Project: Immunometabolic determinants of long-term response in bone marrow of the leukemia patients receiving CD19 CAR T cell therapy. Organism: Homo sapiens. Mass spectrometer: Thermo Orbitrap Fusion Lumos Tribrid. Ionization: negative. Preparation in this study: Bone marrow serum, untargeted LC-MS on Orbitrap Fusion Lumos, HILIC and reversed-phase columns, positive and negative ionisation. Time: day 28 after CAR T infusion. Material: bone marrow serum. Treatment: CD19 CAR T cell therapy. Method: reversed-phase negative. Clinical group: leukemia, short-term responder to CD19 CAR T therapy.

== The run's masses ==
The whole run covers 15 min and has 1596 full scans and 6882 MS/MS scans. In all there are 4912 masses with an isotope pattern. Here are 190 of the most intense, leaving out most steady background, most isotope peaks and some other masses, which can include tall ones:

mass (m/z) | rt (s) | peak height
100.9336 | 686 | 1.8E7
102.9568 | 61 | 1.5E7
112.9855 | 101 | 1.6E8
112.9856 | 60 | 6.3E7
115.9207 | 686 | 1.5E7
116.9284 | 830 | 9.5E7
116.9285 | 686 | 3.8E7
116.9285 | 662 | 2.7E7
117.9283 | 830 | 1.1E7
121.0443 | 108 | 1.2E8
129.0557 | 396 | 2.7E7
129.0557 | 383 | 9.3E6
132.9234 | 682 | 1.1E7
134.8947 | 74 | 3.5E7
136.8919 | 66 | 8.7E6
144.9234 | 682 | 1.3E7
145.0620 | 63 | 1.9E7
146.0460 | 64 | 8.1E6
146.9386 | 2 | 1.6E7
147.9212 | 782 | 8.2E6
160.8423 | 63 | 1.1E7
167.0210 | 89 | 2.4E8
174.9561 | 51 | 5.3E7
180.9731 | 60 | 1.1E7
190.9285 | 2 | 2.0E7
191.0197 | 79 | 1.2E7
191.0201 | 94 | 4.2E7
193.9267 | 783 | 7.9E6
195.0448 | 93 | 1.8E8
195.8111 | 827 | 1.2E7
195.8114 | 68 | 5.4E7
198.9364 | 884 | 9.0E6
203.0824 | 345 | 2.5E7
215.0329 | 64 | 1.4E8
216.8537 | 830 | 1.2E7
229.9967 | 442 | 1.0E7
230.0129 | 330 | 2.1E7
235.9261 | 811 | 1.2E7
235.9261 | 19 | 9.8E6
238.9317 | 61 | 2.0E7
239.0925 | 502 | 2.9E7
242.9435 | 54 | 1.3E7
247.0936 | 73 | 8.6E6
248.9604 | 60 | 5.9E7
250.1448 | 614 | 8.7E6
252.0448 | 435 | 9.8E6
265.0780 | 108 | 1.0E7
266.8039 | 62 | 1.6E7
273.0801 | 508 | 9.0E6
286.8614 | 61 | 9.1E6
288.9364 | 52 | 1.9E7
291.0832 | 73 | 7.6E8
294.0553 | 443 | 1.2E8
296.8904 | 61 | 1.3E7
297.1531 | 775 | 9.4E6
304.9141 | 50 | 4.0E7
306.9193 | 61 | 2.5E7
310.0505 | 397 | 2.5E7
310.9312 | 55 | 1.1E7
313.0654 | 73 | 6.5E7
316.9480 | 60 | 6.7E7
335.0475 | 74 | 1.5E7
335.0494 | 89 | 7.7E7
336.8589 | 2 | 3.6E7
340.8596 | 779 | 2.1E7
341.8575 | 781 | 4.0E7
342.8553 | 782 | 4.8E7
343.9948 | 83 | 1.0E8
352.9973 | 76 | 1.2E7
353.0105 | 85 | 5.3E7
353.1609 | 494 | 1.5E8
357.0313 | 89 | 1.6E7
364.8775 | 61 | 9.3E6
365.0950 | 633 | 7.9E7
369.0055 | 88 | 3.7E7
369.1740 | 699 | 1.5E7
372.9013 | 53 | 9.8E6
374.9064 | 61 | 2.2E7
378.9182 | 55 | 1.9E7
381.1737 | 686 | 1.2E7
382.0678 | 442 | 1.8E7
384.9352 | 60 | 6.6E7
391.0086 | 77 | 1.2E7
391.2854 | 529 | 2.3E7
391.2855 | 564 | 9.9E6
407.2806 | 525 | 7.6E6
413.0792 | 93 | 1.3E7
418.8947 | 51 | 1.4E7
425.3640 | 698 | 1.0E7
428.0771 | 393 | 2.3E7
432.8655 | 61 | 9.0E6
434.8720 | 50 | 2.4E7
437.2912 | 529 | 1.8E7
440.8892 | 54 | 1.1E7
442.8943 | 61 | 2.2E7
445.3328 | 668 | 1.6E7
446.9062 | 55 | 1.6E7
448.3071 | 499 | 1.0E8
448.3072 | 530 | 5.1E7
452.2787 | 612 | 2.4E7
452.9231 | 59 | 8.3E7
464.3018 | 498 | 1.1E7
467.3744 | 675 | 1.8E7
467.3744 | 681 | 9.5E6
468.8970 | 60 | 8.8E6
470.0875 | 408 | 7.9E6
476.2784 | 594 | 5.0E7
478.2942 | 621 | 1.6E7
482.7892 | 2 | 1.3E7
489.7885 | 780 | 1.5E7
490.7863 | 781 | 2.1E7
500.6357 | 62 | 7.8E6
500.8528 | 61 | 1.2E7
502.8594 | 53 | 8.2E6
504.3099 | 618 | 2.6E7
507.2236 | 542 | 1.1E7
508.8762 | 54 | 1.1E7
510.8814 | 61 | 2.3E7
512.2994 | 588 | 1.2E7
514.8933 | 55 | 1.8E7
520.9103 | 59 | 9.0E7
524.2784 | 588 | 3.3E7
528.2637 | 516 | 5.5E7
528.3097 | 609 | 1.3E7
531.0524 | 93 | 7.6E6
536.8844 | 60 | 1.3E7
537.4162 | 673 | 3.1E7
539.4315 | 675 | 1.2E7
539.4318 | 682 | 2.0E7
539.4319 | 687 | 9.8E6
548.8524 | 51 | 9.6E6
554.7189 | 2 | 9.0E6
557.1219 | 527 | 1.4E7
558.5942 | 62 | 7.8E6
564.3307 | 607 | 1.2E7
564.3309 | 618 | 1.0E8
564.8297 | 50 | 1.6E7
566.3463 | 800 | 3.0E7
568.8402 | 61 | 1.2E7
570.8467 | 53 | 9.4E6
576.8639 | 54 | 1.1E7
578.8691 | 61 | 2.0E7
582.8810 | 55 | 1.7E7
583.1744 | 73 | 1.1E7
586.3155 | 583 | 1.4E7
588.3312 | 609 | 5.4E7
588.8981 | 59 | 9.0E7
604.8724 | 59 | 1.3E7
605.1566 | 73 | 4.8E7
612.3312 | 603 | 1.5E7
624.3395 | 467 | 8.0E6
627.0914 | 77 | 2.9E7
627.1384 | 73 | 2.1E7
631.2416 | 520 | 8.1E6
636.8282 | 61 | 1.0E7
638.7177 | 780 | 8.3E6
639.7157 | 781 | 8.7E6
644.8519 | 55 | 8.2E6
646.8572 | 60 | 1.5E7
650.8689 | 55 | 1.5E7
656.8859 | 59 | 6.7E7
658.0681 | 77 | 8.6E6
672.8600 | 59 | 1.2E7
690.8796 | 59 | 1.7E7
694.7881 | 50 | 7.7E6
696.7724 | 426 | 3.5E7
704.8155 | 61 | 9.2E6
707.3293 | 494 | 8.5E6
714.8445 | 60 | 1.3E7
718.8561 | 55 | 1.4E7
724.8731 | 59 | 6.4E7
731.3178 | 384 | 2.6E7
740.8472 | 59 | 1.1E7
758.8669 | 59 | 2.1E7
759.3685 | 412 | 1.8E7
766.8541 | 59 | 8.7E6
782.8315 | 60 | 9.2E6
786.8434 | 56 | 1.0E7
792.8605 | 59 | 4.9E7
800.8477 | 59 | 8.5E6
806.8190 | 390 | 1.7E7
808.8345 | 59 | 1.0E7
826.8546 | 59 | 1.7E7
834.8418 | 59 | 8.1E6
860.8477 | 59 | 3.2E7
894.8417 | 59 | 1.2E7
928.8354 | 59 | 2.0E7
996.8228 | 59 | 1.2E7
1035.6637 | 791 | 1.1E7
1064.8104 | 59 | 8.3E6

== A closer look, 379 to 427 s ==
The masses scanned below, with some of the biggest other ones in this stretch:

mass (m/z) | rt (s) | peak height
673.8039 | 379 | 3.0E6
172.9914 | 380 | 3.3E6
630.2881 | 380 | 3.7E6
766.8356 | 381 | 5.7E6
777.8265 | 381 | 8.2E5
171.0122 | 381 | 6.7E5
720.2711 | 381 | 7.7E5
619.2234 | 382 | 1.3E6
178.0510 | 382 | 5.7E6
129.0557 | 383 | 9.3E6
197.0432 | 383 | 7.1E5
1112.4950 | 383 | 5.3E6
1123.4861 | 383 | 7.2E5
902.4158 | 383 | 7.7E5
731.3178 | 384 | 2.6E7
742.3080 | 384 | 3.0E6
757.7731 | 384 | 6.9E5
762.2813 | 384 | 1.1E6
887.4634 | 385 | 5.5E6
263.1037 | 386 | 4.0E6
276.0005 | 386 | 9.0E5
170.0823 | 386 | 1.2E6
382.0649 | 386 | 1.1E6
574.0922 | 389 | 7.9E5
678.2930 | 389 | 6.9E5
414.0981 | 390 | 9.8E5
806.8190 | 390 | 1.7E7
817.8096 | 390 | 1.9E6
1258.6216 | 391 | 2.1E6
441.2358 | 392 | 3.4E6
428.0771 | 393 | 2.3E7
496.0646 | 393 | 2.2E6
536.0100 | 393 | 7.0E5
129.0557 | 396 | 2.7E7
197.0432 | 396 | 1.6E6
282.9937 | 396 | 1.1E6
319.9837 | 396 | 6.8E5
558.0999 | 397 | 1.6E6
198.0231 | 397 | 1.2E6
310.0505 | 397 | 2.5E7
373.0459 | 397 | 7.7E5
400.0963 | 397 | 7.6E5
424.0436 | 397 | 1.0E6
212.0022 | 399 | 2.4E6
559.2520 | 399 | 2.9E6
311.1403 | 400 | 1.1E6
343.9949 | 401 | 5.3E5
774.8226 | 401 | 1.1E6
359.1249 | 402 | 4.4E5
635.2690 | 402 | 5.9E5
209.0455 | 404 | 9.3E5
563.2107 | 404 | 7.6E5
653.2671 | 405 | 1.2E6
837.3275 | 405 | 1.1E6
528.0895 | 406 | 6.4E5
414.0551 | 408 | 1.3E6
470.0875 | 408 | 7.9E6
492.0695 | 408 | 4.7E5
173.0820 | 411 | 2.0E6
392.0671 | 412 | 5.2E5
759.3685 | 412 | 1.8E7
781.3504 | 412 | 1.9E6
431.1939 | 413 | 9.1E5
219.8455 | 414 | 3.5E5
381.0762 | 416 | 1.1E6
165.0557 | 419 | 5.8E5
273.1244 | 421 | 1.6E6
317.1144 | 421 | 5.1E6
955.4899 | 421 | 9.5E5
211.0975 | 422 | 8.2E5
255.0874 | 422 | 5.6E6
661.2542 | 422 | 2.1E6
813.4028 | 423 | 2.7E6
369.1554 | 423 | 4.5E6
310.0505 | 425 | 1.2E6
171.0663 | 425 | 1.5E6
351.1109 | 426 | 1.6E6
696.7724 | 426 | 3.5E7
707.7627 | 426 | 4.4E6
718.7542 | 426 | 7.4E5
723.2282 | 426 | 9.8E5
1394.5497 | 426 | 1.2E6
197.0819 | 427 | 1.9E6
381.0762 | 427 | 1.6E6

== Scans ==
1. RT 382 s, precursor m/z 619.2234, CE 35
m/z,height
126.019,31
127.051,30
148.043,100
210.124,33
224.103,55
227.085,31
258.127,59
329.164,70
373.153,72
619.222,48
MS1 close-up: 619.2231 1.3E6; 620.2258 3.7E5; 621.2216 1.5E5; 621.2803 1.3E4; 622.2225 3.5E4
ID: Formula: undetermined. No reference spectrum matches.

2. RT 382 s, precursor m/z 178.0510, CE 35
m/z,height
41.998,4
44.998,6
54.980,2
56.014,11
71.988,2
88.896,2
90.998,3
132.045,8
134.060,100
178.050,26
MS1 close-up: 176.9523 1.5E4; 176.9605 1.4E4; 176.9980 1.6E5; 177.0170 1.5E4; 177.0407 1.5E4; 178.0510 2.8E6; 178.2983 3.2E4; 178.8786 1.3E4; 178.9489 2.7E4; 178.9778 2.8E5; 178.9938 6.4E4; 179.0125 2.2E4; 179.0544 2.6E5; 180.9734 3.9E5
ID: Composition C9H8NO3-; not identified further.
Peaks:
44.998 = CHO2- (C8H7NO lost)
56.014 = C2H2NO- (C7H6O2 lost)
132.045 = C8H6NO- (CH2O2 lost)
134.060 = C8H8NO- (CO2 lost)
178.050 = C9H8NO3- (precursor)

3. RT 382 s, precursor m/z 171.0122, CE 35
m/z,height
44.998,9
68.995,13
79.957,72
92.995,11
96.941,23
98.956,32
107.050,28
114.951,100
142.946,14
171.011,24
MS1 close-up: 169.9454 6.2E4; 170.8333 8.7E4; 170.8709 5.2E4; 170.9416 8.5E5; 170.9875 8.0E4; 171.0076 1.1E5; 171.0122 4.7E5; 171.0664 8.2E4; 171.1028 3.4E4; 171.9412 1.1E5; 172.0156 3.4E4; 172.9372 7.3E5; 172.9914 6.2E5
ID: Formula: undetermined. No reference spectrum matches. The spectrum may be mixed.

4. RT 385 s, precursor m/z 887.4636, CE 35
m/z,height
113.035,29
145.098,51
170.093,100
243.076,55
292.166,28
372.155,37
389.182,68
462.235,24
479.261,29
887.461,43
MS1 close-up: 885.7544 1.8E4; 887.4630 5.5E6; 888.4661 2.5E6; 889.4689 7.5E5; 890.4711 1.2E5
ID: Formula: undetermined. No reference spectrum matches.

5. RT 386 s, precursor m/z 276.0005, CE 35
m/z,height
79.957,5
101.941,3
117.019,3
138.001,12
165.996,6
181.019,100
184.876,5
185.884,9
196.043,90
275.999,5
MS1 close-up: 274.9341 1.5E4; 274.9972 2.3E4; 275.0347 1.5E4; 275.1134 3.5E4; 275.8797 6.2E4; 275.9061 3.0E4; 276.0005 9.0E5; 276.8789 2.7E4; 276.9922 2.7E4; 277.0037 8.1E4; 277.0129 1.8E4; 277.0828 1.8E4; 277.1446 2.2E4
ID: Likely formula C9H11NO5S2 ([M-H]-, ion C9H10NO5S2-). Class: Organic sulfuric acids and derivatives.
Peaks:
138.001 = C6H4NOS- (C3H6O4S lost)
165.996 = C7H4NO2S- (C2H6O3S lost)
181.019 = C8H7NO2S-•
196.043 = C9H10NO2S- (SO3 lost)
275.999 = C9H10NO5S2- (precursor)
Chance of each structure for C9H11NO5S2 [M-H]-:
3-(methylthio)acetaminophen sulfate, CSc1cc(NC(C)=O)ccc1OS(=O)(=O)O: 53%
not listed: 47%

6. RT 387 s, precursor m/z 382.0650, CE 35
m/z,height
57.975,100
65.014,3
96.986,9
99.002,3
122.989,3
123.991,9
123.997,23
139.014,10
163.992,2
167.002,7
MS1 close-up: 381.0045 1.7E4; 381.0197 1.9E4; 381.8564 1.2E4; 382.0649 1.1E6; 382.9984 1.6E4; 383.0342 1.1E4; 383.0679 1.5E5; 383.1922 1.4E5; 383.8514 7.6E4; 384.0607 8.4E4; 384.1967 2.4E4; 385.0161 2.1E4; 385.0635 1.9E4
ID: Likely formula C14H17N5O4S2 ([M-H]-, ion C14H16N5O4S2-).
Peaks:
57.975 = CNS-
96.986 = C3HN2S-
123.997 = C4H2N3S-
139.014 = C5H3N2O3-
167.002 = C5H3N4OS-

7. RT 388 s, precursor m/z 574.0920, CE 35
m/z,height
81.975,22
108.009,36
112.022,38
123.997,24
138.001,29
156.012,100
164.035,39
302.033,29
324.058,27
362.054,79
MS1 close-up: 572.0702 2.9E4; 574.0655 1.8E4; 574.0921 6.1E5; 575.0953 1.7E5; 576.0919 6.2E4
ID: Formula: undetermined. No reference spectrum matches.

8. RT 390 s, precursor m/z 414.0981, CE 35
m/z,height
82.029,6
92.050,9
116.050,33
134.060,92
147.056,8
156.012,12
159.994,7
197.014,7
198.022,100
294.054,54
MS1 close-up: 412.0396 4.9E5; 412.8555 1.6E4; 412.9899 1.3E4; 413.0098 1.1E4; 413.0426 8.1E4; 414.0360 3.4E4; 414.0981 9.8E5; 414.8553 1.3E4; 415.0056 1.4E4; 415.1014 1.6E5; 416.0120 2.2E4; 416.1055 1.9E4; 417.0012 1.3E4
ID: Tentatively Cc1cc(NS(=O)(=O)c2ccc(NC3OC(CO)C(O)C(O)C3O)cc2)no1 or a related isomer (C16H21N3O8S, [M-H]-). Class: Benzene and substituted derivatives.
Peaks:
82.029 = C4H4NO-
92.050 = C6H6N-
116.050 = C8H6N-
134.060 = C8H8NO-
147.056 = C8H7N2O-
156.012 = C6H6NO2S-
198.022 = C8H8NO3S-
294.054 = C12H12N3O4S- (C4H8O4 lost)
Chance of each structure for C16H21N3O8S [M-H]-:
Cc1cc(NS(=O)(=O)c2ccc(NC3OC(CO)C(O)C(O)C3O)cc2)no1: 31%
not listed: 69%

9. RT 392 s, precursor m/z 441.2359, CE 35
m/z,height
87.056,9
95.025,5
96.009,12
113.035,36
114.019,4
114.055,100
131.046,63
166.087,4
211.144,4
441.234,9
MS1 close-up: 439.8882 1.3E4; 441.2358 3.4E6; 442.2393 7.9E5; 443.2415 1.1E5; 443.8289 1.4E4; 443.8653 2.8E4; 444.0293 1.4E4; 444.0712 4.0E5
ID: Likely formula C20H34N4O7 ([M-H]-, ion C20H33N4O7-).
Peaks:
87.056 = C3H7N2O-
95.025 = C4H3N2O-
96.009 = C4H2NO2-
113.035 = C4H5N2O2-
114.019 = C4H4NO3-
114.055 = C5H8NO2-
131.046 = C4H7N2O3-
166.087 = C9H12NO2-
441.234 = C20H33N4O7- (precursor)
Chance of each structure for C20H34N4O7 [M-H]-:
CCC(C)C(NC(=O)C(N)CC(=O)O)C(=O)NC(C(=O)N1CCCC1C(=O)O)C(C)C (in silico): 5%
CC(C)CC(NC(=O)C(N)CC(=O)O)C(=O)NC(C(=O)N1CCCC1C(=O)O)C(C)C (in silico): 5%
not listed: 90%

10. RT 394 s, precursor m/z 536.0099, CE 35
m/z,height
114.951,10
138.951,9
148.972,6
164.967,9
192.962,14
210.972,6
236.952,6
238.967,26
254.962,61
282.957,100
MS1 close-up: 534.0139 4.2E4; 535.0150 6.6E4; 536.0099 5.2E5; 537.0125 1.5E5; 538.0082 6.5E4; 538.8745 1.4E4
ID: Likely inorganic or metal-containing ion.

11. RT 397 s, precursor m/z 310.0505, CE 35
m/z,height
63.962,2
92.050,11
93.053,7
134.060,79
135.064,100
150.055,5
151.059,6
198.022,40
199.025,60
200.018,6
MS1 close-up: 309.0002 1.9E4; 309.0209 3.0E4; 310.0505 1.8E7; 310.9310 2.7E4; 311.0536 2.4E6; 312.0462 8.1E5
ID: Tentative composition C12H12N3O5S-.

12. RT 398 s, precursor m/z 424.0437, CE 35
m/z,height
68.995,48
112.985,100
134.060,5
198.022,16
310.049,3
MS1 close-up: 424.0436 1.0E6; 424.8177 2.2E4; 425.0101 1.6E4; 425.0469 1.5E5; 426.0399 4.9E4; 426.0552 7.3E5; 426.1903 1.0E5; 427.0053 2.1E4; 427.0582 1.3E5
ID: Comes out with scan 11, and the two masses fit one molecule, C12H13N3O5S, as [M-H]- there and [M+CF3COO]- here. The ion is then C14H13F3N3O7S-.
Peaks:
68.995 = CF3-
112.985 = C2F3O2-
134.060 = C8H8NO-

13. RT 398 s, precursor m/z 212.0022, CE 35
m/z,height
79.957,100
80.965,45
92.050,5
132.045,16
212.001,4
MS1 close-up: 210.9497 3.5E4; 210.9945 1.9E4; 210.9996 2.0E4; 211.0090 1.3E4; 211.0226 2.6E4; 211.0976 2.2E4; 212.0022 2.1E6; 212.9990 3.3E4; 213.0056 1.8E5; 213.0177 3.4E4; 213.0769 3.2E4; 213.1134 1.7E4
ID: Likely formula C8H7NO4S ([M-H]-, ion C8H6NO4S-). Class: Organic sulfuric acids and derivatives.
Peaks:
80.965 = HO3S- (C8H5NO lost)
92.050 = C6H6N- (C2O4S lost)
132.045 = C8H6NO- (SO3 lost)
212.001 = C8H6NO4S- (precursor)

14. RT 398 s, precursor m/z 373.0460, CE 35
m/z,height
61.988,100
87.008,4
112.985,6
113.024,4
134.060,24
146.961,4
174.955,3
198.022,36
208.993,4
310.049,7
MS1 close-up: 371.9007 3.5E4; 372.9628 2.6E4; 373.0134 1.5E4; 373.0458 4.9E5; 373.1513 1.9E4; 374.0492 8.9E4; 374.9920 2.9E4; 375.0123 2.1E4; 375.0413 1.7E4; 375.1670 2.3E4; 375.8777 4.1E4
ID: Elutes with scan 11, and together they fit one molecule, C12H13N3O5S, as [M-H]- there and [M+NO3]- here. Going by this scan only: Candidate ion formulas, none certain: C12H13N4O8S- 0.86. If C12H13N4O8S-: fragments: 198.022 C8H8NO3S-, 134.060 C8H8NO-, 87.008 C3H3O3-. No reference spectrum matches.

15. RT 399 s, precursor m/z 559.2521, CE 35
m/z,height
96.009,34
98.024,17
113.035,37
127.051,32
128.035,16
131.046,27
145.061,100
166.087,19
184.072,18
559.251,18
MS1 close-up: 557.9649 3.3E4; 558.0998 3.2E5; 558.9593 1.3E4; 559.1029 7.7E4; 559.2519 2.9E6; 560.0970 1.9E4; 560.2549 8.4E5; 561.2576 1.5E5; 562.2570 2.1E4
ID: Formula: undetermined. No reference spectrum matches.

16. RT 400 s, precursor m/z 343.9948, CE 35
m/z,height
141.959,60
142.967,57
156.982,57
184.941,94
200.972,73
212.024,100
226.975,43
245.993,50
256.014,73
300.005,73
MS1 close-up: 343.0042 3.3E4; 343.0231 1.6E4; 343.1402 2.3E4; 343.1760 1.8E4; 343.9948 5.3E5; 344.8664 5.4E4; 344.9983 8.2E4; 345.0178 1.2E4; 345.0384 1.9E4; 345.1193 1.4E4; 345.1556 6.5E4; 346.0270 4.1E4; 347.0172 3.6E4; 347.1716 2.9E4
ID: Likely inorganic or metal-containing ion.

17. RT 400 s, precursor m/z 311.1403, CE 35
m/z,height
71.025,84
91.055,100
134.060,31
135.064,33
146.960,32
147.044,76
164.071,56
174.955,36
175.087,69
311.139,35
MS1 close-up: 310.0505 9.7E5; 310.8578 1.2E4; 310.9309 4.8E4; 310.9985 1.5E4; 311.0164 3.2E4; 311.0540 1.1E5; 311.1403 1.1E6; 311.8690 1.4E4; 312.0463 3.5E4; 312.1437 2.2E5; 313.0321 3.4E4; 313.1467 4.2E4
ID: [M-H]- of C18H20N2O3; probably Phe-Phe, NC(Cc1ccccc1)C(=O)NC(Cc1ccccc1)C(=O)O or a near isomer. Class: Carboxylic acids and derivatives.
Peaks:
71.025 = C2H3N2O-
91.055 = C7H7-
134.060 = C8H8NO- (C10H11NO2 lost)
147.044 = C9H7O2- (C9H12N2O lost)
164.071 = C9H10NO2- (C9H9NO lost)
175.087 = C10H11N2O- (C8H8O2 lost)
311.139 = C18H19N2O3- (precursor)

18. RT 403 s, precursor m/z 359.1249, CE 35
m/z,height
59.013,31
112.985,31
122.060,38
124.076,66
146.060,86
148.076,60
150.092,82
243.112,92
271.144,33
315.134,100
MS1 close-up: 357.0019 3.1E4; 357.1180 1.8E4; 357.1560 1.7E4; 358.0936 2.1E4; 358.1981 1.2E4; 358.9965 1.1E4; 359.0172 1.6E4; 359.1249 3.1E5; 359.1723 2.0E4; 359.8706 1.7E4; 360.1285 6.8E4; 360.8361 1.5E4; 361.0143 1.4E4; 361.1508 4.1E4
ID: Likely formula C18H20N2O6 ([M-H]-, ion C18H19N2O6-). Class: Tetrapyrroles and derivatives.
Peaks:
59.013 = C2H3O2-
122.060 = C7H8NO-
124.076 = C7H10NO-
146.060 = C9H8NO-
148.076 = C9H10NO-
150.092 = C9H12NO-
243.112 = C14H15N2O2- (C4H4O4 lost)
271.144 = C16H19N2O2- (C2O4 lost)
315.134 = C17H19N2O4- (CO2 lost)
Chance of each structure for C18H20N2O6 [M-H]-:
CC1=C(CCC(=O)O)C(=Cc2[nH]c(C=O)c(C)c2CCC(=O)O)NC1=O (in silico): 12%
not listed: 88%

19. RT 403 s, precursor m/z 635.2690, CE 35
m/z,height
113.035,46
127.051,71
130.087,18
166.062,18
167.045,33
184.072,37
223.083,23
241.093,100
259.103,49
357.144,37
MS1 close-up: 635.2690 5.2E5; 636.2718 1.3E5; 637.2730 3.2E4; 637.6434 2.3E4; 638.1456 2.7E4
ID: Formula: undetermined. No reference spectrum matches.

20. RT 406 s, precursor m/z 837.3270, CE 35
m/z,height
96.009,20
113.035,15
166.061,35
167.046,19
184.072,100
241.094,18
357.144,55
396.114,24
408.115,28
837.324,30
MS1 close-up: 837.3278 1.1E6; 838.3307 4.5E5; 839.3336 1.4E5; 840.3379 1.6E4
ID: Formula: undetermined. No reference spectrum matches.

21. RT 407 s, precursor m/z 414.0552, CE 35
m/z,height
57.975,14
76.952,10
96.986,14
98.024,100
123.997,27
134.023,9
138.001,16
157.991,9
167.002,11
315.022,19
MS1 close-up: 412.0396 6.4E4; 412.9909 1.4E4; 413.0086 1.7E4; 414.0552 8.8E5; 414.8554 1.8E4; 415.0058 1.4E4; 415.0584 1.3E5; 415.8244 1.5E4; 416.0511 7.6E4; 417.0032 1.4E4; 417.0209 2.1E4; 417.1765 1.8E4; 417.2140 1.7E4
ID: Likely formula C14H17N5O6S2 ([M-H]-, ion C14H16N5O6S2-).
Peaks:
57.975 = CNS-
76.952 = CHS2-
96.986 = C3HN2S-
98.024 = C4H4NO2-
123.997 = C4H2N3S-
138.001 = C6H4NOS-
157.991 = C5H4NO3S-
167.002 = C5H3N4OS-
315.022 = C10H11N4O4S2- (C4H5NO2 lost)

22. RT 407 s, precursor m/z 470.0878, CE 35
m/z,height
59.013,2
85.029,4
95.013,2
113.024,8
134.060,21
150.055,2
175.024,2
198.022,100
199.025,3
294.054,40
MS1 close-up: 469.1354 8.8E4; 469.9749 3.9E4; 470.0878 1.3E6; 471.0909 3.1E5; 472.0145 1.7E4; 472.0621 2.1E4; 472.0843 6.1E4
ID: Likely formula C18H21N3O10S ([M-H]-, ion C18H20N3O10S-). Class: Organooxygen compounds.
Peaks:
85.029 = C4H5O2-
113.024 = C5H5O3-
134.060 = C8H8NO-
198.022 = C8H8NO3S-
294.054 = C12H12N3O4S- (C6H8O6 lost)
Chance of each structure for C18H21N3O10S [M-H]-:
CC(=O)Nc1ccc(S(=O)(=O)N(c2cc(C)on2)C2OC(C(=O)O)C(O)C(O)C2O)cc1 (in silico): 12%
not listed: 88%

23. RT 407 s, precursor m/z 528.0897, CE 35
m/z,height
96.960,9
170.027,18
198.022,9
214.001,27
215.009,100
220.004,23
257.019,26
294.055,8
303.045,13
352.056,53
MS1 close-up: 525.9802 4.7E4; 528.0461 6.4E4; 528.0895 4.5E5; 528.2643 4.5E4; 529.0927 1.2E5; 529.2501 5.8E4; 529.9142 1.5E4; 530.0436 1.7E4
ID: Losses from the precursor: C6H8O6 to 352.056. Formula: undetermined. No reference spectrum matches.

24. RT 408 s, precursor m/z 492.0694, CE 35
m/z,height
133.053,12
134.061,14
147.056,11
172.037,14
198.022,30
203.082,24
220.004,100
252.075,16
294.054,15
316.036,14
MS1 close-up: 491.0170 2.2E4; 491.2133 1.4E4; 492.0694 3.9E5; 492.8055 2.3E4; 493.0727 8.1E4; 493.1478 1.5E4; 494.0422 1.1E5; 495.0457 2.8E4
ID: Elutes with scan 22, and together they fit one molecule, C18H21N3O10S, as [M-H]- there and [M+Na-2H]- here. That would make the ion C18H19N3NaO10S-.
Peaks:
133.053 = C8H7NO-•
134.061 = C8H8NO-
147.056 = C8H7N2O-
172.037 = C8H7NNaO2-
198.022 = C8H8NO3S-
252.075 = C12H11N3NaO2-
316.036 = C12H11N3NaO4S- (C6H8O6 lost)

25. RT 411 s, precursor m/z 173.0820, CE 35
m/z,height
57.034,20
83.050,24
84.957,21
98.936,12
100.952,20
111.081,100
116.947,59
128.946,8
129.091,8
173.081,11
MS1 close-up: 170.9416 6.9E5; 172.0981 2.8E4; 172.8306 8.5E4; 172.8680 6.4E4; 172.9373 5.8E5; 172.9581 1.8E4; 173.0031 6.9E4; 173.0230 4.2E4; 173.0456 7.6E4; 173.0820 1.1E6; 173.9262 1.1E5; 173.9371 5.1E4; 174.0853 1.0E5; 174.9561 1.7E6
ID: Likely formula C8H14O4 ([M-H]-, ion C8H13O4-). Class: Fatty Acyls.
Peaks:
57.034 = C3H5O- (C5H8O3 lost)
83.050 = C5H7O- (C3H6O3 lost)
111.081 = C7H11O- (CH2O3 lost)
129.091 = C7H13O2- (CO2 lost)
173.081 = C8H13O4- (precursor)
Chance of each structure for C8H14O4 [M-H]-:
Suberic acid, O=C(O)CCCCCCC(=O)O: 45%
not listed: 55%

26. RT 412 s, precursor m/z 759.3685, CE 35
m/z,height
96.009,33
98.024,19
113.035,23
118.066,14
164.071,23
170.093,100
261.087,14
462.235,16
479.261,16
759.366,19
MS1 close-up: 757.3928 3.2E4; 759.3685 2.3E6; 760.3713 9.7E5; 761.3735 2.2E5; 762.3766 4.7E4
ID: Likely formula C35H52N8O11 ([M-H]-, ion C35H51N8O11-). Class: Carboxylic acids and derivatives.
Peaks:
96.009 = C4H2NO2-
98.024 = C4H4NO2-
113.035 = C4H5N2O2-
118.066 = C8H8N-
164.071 = C9H10NO2-
170.093 = C7H12N3O2-
261.087 = C13H13N2O4-
479.261 = C22H35N6O6-
759.366 = C35H51N8O11- (precursor)

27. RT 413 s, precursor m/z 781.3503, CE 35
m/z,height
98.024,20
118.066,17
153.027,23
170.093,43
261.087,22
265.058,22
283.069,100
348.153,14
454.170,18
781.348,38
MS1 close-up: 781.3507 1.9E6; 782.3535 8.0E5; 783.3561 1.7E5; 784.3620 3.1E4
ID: Elutes with scan 26, and together they fit one molecule, C35H52N8O11, as [M-H]- there and [M+Na-2H]- here. So this ion is probably C35H50N8NaO11-.
Peaks:
98.024 = C4H4NO2-
118.066 = C8H8N-
170.093 = C7H12N3O2-
261.087 = C13H13N2O4-
781.348 = C35H50N8NaO11- (precursor)

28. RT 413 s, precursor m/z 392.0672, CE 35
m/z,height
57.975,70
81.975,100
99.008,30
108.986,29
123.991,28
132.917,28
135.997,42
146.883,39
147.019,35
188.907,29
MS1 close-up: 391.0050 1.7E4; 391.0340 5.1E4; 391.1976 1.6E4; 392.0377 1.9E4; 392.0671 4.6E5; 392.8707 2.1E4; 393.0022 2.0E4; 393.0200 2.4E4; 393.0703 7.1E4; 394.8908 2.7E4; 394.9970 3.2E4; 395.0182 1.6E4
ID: Formula: undetermined. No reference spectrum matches.

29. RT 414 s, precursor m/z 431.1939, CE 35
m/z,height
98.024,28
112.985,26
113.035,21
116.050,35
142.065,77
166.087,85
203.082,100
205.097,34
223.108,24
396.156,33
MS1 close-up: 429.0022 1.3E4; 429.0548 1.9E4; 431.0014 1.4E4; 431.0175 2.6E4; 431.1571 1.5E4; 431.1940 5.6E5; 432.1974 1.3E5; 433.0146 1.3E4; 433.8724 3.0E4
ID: Tentative composition C21H27N4O6-.
Peaks:
98.024 = C4H4NO2-
113.035 = C4H5N2O2-
116.050 = C8H6N-
142.065 = C10H8N-
166.087 = C9H12NO2-
203.082 = C11H11N2O2-
205.097 = C11H13N2O2-
223.108 = C11H15N2O3-
Chance of each structure for C21H28N4O6 [M-H]-:
CCC(C)C(NC(=O)C(N)CC(=O)O)C(=O)NC(Cc1c[nH]c2ccccc12)C(=O)O: 25%
CC(C)CC(NC(=O)C(N)CC(=O)O)C(=O)NC(Cc1c[nH]c2ccccc12)C(=O)O: 13%
not listed: 62%

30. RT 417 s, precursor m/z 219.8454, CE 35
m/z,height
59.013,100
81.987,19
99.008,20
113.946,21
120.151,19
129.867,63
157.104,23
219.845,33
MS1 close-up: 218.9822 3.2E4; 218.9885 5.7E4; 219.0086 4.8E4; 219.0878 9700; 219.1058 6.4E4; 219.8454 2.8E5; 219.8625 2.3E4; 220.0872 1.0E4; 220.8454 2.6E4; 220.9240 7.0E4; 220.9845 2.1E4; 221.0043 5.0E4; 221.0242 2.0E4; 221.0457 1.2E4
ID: Formula: undetermined. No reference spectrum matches.

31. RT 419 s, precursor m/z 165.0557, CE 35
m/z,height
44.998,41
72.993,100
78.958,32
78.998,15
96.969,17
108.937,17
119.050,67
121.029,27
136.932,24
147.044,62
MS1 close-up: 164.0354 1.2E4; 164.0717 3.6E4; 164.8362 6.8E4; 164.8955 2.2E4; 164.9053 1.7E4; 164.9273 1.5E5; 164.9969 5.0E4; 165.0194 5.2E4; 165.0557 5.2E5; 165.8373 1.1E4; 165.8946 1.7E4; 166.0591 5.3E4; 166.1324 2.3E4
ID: Composition C9H9O3-; not identified further. Class: Phenylpropanoic acids.
Peaks:
44.998 = CHO2- (C8H8O lost)
72.993 = C2HO3- (C7H8 lost)
119.050 = C8H7O- (CH2O2 lost)
121.029 = C7H5O2- (C2H4O lost)
147.044 = C9H7O2- (H2O lost)

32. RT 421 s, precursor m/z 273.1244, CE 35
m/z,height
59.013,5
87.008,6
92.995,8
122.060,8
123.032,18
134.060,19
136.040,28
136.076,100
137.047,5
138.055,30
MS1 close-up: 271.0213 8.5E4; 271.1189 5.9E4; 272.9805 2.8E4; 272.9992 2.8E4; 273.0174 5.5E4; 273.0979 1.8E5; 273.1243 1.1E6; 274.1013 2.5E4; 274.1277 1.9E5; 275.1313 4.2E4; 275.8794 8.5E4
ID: Composition C15H17N2O3-; not identified further.
Peaks:
59.013 = C2H3O2-
87.008 = C3H3O3- (C12H14N2 lost)
122.060 = C7H8NO- (C8H9NO2 lost)
123.032 = C6H5NO2-•
134.060 = C8H8NO- (C7H9NO2 lost)
136.040 = C7H6NO2- (C8H11NO lost)
136.076 = C8H10NO- (C7H7NO2 lost)
138.055 = C7H8NO2- (C8H9NO lost)

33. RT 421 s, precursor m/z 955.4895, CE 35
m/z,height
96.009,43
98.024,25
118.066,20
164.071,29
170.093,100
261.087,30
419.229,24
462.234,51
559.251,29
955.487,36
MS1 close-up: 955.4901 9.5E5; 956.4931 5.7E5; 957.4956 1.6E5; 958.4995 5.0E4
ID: Formula: undetermined. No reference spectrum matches.

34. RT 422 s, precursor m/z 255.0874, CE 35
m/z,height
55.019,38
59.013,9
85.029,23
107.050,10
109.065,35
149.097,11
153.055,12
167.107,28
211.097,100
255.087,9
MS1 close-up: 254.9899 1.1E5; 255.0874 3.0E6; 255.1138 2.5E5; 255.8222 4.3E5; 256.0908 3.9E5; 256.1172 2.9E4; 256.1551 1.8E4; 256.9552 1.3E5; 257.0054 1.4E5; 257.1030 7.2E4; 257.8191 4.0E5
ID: Likely formula C12H16O6 ([M-H]-, ion C12H15O6-).
Peaks:
55.019 = C3H3O-
59.013 = C2H3O2- (C10H12O4 lost)
85.029 = C4H5O2- (C8H10O4 lost)
107.050 = C7H7O- (C5H8O5 lost)
109.065 = C7H9O- (C5H6O5 lost)
149.097 = C10H13O- (C2H2O5 lost)
153.055 = C8H9O3- (C4H6O3 lost)
167.107 = C10H15O2- (C2O4 lost)
211.097 = C11H15O4- (CO2 lost)
255.087 = C12H15O6- (precursor)
Chance of each structure for C12H16O6 [M-H]-:
CCC(O)c1oc(CCC(=O)O)c(C(=O)O)c1C: 8%
Paralactonic acid D, CC1C=C(CCC(=O)O)C(=O)OC1CCC(=O)O: 4%
Threo-Telfairic acid, CCC(=CC=CC(C(=O)O)C(C)C(=O)O)C(=O)O: 4%
not listed: 84%

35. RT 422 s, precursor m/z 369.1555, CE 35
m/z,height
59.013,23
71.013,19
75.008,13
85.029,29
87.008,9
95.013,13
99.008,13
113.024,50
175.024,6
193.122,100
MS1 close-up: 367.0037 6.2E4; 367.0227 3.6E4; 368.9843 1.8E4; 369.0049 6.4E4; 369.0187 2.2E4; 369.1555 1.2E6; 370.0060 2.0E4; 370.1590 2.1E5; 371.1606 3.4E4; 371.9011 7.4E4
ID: Likely formula C18H26O8 ([M-H]-, ion C18H25O8-). Class: Organooxygen compounds.
Peaks:
59.013 = C2H3O2-
71.013 = C3H3O2-
75.008 = C2H3O3-
85.029 = C4H5O2-
87.008 = C3H3O3-
95.013 = C5H3O2-
99.008 = C4H3O3-
113.024 = C5H5O3-
175.024 = C6H7O6- (C12H18O2 lost)
193.122 = C12H17O2- (C6H8O6 lost)

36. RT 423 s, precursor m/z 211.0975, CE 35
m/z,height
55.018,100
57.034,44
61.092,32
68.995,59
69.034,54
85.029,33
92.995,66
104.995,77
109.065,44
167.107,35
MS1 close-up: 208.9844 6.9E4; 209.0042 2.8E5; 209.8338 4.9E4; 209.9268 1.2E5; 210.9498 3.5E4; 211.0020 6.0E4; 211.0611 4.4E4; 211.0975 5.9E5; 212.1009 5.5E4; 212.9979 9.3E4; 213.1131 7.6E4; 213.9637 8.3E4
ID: Appears at about the same time as scan 34, which has this ion among its fragments, so it may be a piece formed before the scan. Without that clue: Tentative composition C11H15O4-. Much of the strong signal is not assigned to this ion.

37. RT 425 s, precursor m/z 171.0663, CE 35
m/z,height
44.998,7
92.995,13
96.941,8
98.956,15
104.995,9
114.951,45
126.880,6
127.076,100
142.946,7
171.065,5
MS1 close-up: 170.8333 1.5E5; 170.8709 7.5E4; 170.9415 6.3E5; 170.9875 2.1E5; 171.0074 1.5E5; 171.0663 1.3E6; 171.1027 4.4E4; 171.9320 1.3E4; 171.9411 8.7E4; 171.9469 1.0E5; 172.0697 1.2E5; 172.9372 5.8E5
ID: Likely formula C8H12O4 ([M-H]-, ion C8H11O4-).
Peaks:
44.998 = CHO2- (C7H10O2 lost)
127.076 = C7H11O2- (CO2 lost)
171.065 = C8H11O4- (precursor)
Chance of each structure for C8H12O4 [M-H]-:
cyclohexane-1,1-dicarboxylic acid, O=C(O)C1(C(=O)O)CCCCC1: 5%
2-methylcyclopentane-1,1-dicarboxylic acid, CC1CCCC1(C(=O)O)C(=O)O: 4%
3,4,4-trimethylpent-2-enedioic acid, CC(=CC(=O)O)C(C)(C)C(=O)O: 3%
1,3-Cyclohexanedicarboxylic acid, O=C(O)C1CCCC(C(=O)O)C1: 3%
not listed: 85%

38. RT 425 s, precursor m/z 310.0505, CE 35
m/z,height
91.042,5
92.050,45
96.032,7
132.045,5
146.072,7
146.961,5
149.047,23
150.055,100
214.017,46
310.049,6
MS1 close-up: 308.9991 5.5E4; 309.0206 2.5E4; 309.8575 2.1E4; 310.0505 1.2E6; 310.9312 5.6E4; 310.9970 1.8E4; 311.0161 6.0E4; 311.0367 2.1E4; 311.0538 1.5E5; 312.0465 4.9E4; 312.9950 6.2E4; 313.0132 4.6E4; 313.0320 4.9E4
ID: Likely formula C12H13N3O5S ([M-H]-, ion C12H12N3O5S-). Class: Benzene and substituted derivatives.
Peaks:
92.050 = C6H6N-
132.045 = C8H6NO- (C4H6N2O4S lost)
146.072 = C8H8N3- (C4H4O5S lost)
149.047 = C8H7NO2-•
150.055 = C8H8NO2- (C4H4N2O3S lost)
214.017 = C8H8NO4S- (C4H4N2O lost)
310.049 = C12H12N3O5S- (precursor)
Chance of each structure for C12H13N3O5S [M-H]-:
Cc1cc(NS(=O)(=O)c2ccc(NC(=O)CO)cc2)no1 (in silico): 18%
not listed: 82%

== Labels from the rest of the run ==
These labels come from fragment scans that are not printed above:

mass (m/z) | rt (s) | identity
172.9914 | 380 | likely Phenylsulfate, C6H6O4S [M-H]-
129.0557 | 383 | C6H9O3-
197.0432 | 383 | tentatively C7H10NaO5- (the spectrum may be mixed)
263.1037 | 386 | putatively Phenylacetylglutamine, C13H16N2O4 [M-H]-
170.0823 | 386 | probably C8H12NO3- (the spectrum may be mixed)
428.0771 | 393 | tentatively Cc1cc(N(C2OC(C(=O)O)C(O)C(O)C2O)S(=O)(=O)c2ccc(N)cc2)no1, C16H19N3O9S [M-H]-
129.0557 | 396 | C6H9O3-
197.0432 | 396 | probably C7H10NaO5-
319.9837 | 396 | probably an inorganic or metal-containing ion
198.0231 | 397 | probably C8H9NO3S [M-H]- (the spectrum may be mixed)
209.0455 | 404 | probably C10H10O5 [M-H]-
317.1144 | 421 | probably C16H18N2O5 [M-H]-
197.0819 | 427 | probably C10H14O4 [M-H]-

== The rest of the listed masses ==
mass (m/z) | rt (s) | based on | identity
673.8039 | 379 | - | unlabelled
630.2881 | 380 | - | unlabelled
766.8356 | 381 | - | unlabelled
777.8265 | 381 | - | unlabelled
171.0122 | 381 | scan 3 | unlabelled
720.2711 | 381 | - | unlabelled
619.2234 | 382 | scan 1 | unlabelled
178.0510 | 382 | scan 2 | C9H8NO3-
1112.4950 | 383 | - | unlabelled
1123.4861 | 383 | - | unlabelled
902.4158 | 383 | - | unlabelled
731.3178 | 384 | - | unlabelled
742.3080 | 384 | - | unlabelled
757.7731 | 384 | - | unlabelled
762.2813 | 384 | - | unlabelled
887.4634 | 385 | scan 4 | unlabelled
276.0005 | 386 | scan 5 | probably C9H11NO5S2 [M-H]-
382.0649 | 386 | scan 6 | probably C14H17N5O4S2 [M-H]-
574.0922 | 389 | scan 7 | unlabelled
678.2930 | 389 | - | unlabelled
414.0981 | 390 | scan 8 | tentatively Cc1cc(NS(=O)(=O)c2ccc(NC3OC(CO)C(O)C(O)C3O)cc2)no1 or an isomer, C16H21N3O8S [M-H]-
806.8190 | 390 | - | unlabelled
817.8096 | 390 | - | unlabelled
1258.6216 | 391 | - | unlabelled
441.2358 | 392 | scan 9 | probably C20H34N4O7 [M-H]-
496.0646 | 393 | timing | probably [M-H+HCOONa]- of the molecule that gives 428.0771 (C16H19N3O9S)
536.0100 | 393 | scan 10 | probably an inorganic or metal-containing ion
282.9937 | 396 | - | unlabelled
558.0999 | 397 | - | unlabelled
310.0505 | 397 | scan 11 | tentatively C12H12N3O5S-, which with 373.0459 and 424.0436 fits [M-H]- of C12H13N3O5S
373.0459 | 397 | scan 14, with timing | probably [M+NO3]- of the molecule that gives 310.0505 (tentatively C12H13N3O5S)
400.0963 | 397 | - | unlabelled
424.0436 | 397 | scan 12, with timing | probably [M+CF3COO]- of the molecule that gives 310.0505 (tentatively C12H13N3O5S)
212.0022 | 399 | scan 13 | probably C8H7NO4S [M-H]-
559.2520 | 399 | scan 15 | unlabelled
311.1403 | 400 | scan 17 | likely Phe-Phe or an isomer, C18H20N2O3 [M-H]-
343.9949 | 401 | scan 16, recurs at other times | probably an inorganic or metal-containing ion (perhaps background, or a peak's tail)
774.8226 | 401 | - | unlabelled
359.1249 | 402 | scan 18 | probably C18H20N2O6 [M-H]-
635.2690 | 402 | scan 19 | unlabelled
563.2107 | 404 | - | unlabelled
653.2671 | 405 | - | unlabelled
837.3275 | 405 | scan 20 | unlabelled
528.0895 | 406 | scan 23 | unlabelled
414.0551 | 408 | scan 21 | probably C14H17N5O6S2 [M-H]-
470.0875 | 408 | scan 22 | probably C18H21N3O10S [M-H]-
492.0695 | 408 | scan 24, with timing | probably [M+Na-2H]- of the molecule that gives 470.0875 (C18H21N3O10S)
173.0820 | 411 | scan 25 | probably C8H14O4 [M-H]-
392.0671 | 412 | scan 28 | unlabelled
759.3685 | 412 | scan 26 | probably C35H52N8O11 [M-H]-
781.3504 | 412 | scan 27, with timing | probably [M+Na-2H]- of the molecule that gives 759.3685 (C35H52N8O11)
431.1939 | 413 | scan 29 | tentatively C21H27N4O6-
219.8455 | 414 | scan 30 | unlabelled
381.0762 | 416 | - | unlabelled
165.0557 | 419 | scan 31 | C9H9O3-
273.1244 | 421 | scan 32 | C15H17N2O3-
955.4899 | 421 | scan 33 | unlabelled
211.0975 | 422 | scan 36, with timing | C11H15O4-, probably an in-source fragment of the molecule that gives 255.0874 (C12H16O6)
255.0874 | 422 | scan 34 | probably C12H16O6 [M-H]-
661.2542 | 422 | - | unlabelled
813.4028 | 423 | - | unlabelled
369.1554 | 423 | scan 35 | probably C18H26O8 [M-H]-
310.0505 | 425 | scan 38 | probably C12H13N3O5S [M-H]-
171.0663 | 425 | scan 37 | probably C8H12O4 [M-H]-
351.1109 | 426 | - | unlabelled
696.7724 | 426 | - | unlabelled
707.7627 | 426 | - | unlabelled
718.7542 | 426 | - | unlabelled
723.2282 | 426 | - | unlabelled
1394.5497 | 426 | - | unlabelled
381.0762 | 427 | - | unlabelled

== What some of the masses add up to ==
- At 393 s, 2 masses probably come from one molecule, tentatively Cc1cc(N(C2OC(C(=O)O)C(O)C(O)C2O)S(=O)(=O)c2ccc(N)cc2)no1 (C16H19N3O9S): 428.0771 [M-H]- and 496.0646 [M-H+HCOONa]-.
- At 397 s, 3 masses probably come from one molecule, C12H13N3O5S: 310.0505 [M-H]-, 373.0459 [M+NO3]- and 424.0436 [M+CF3COO]-.
- At 408 s, 2 masses probably come from one molecule, C18H21N3O10S: 470.0875 [M-H]- and 492.0695 [M+Na-2H]-.
- At 412 s, 2 masses probably come from one molecule, C35H52N8O11: 759.3685 [M-H]- and 781.3504 [M+Na-2H]-.
- At 422 s, 2 masses probably come from one molecule, C12H16O6: 255.0874 [M-H]- and 211.0975 fragment.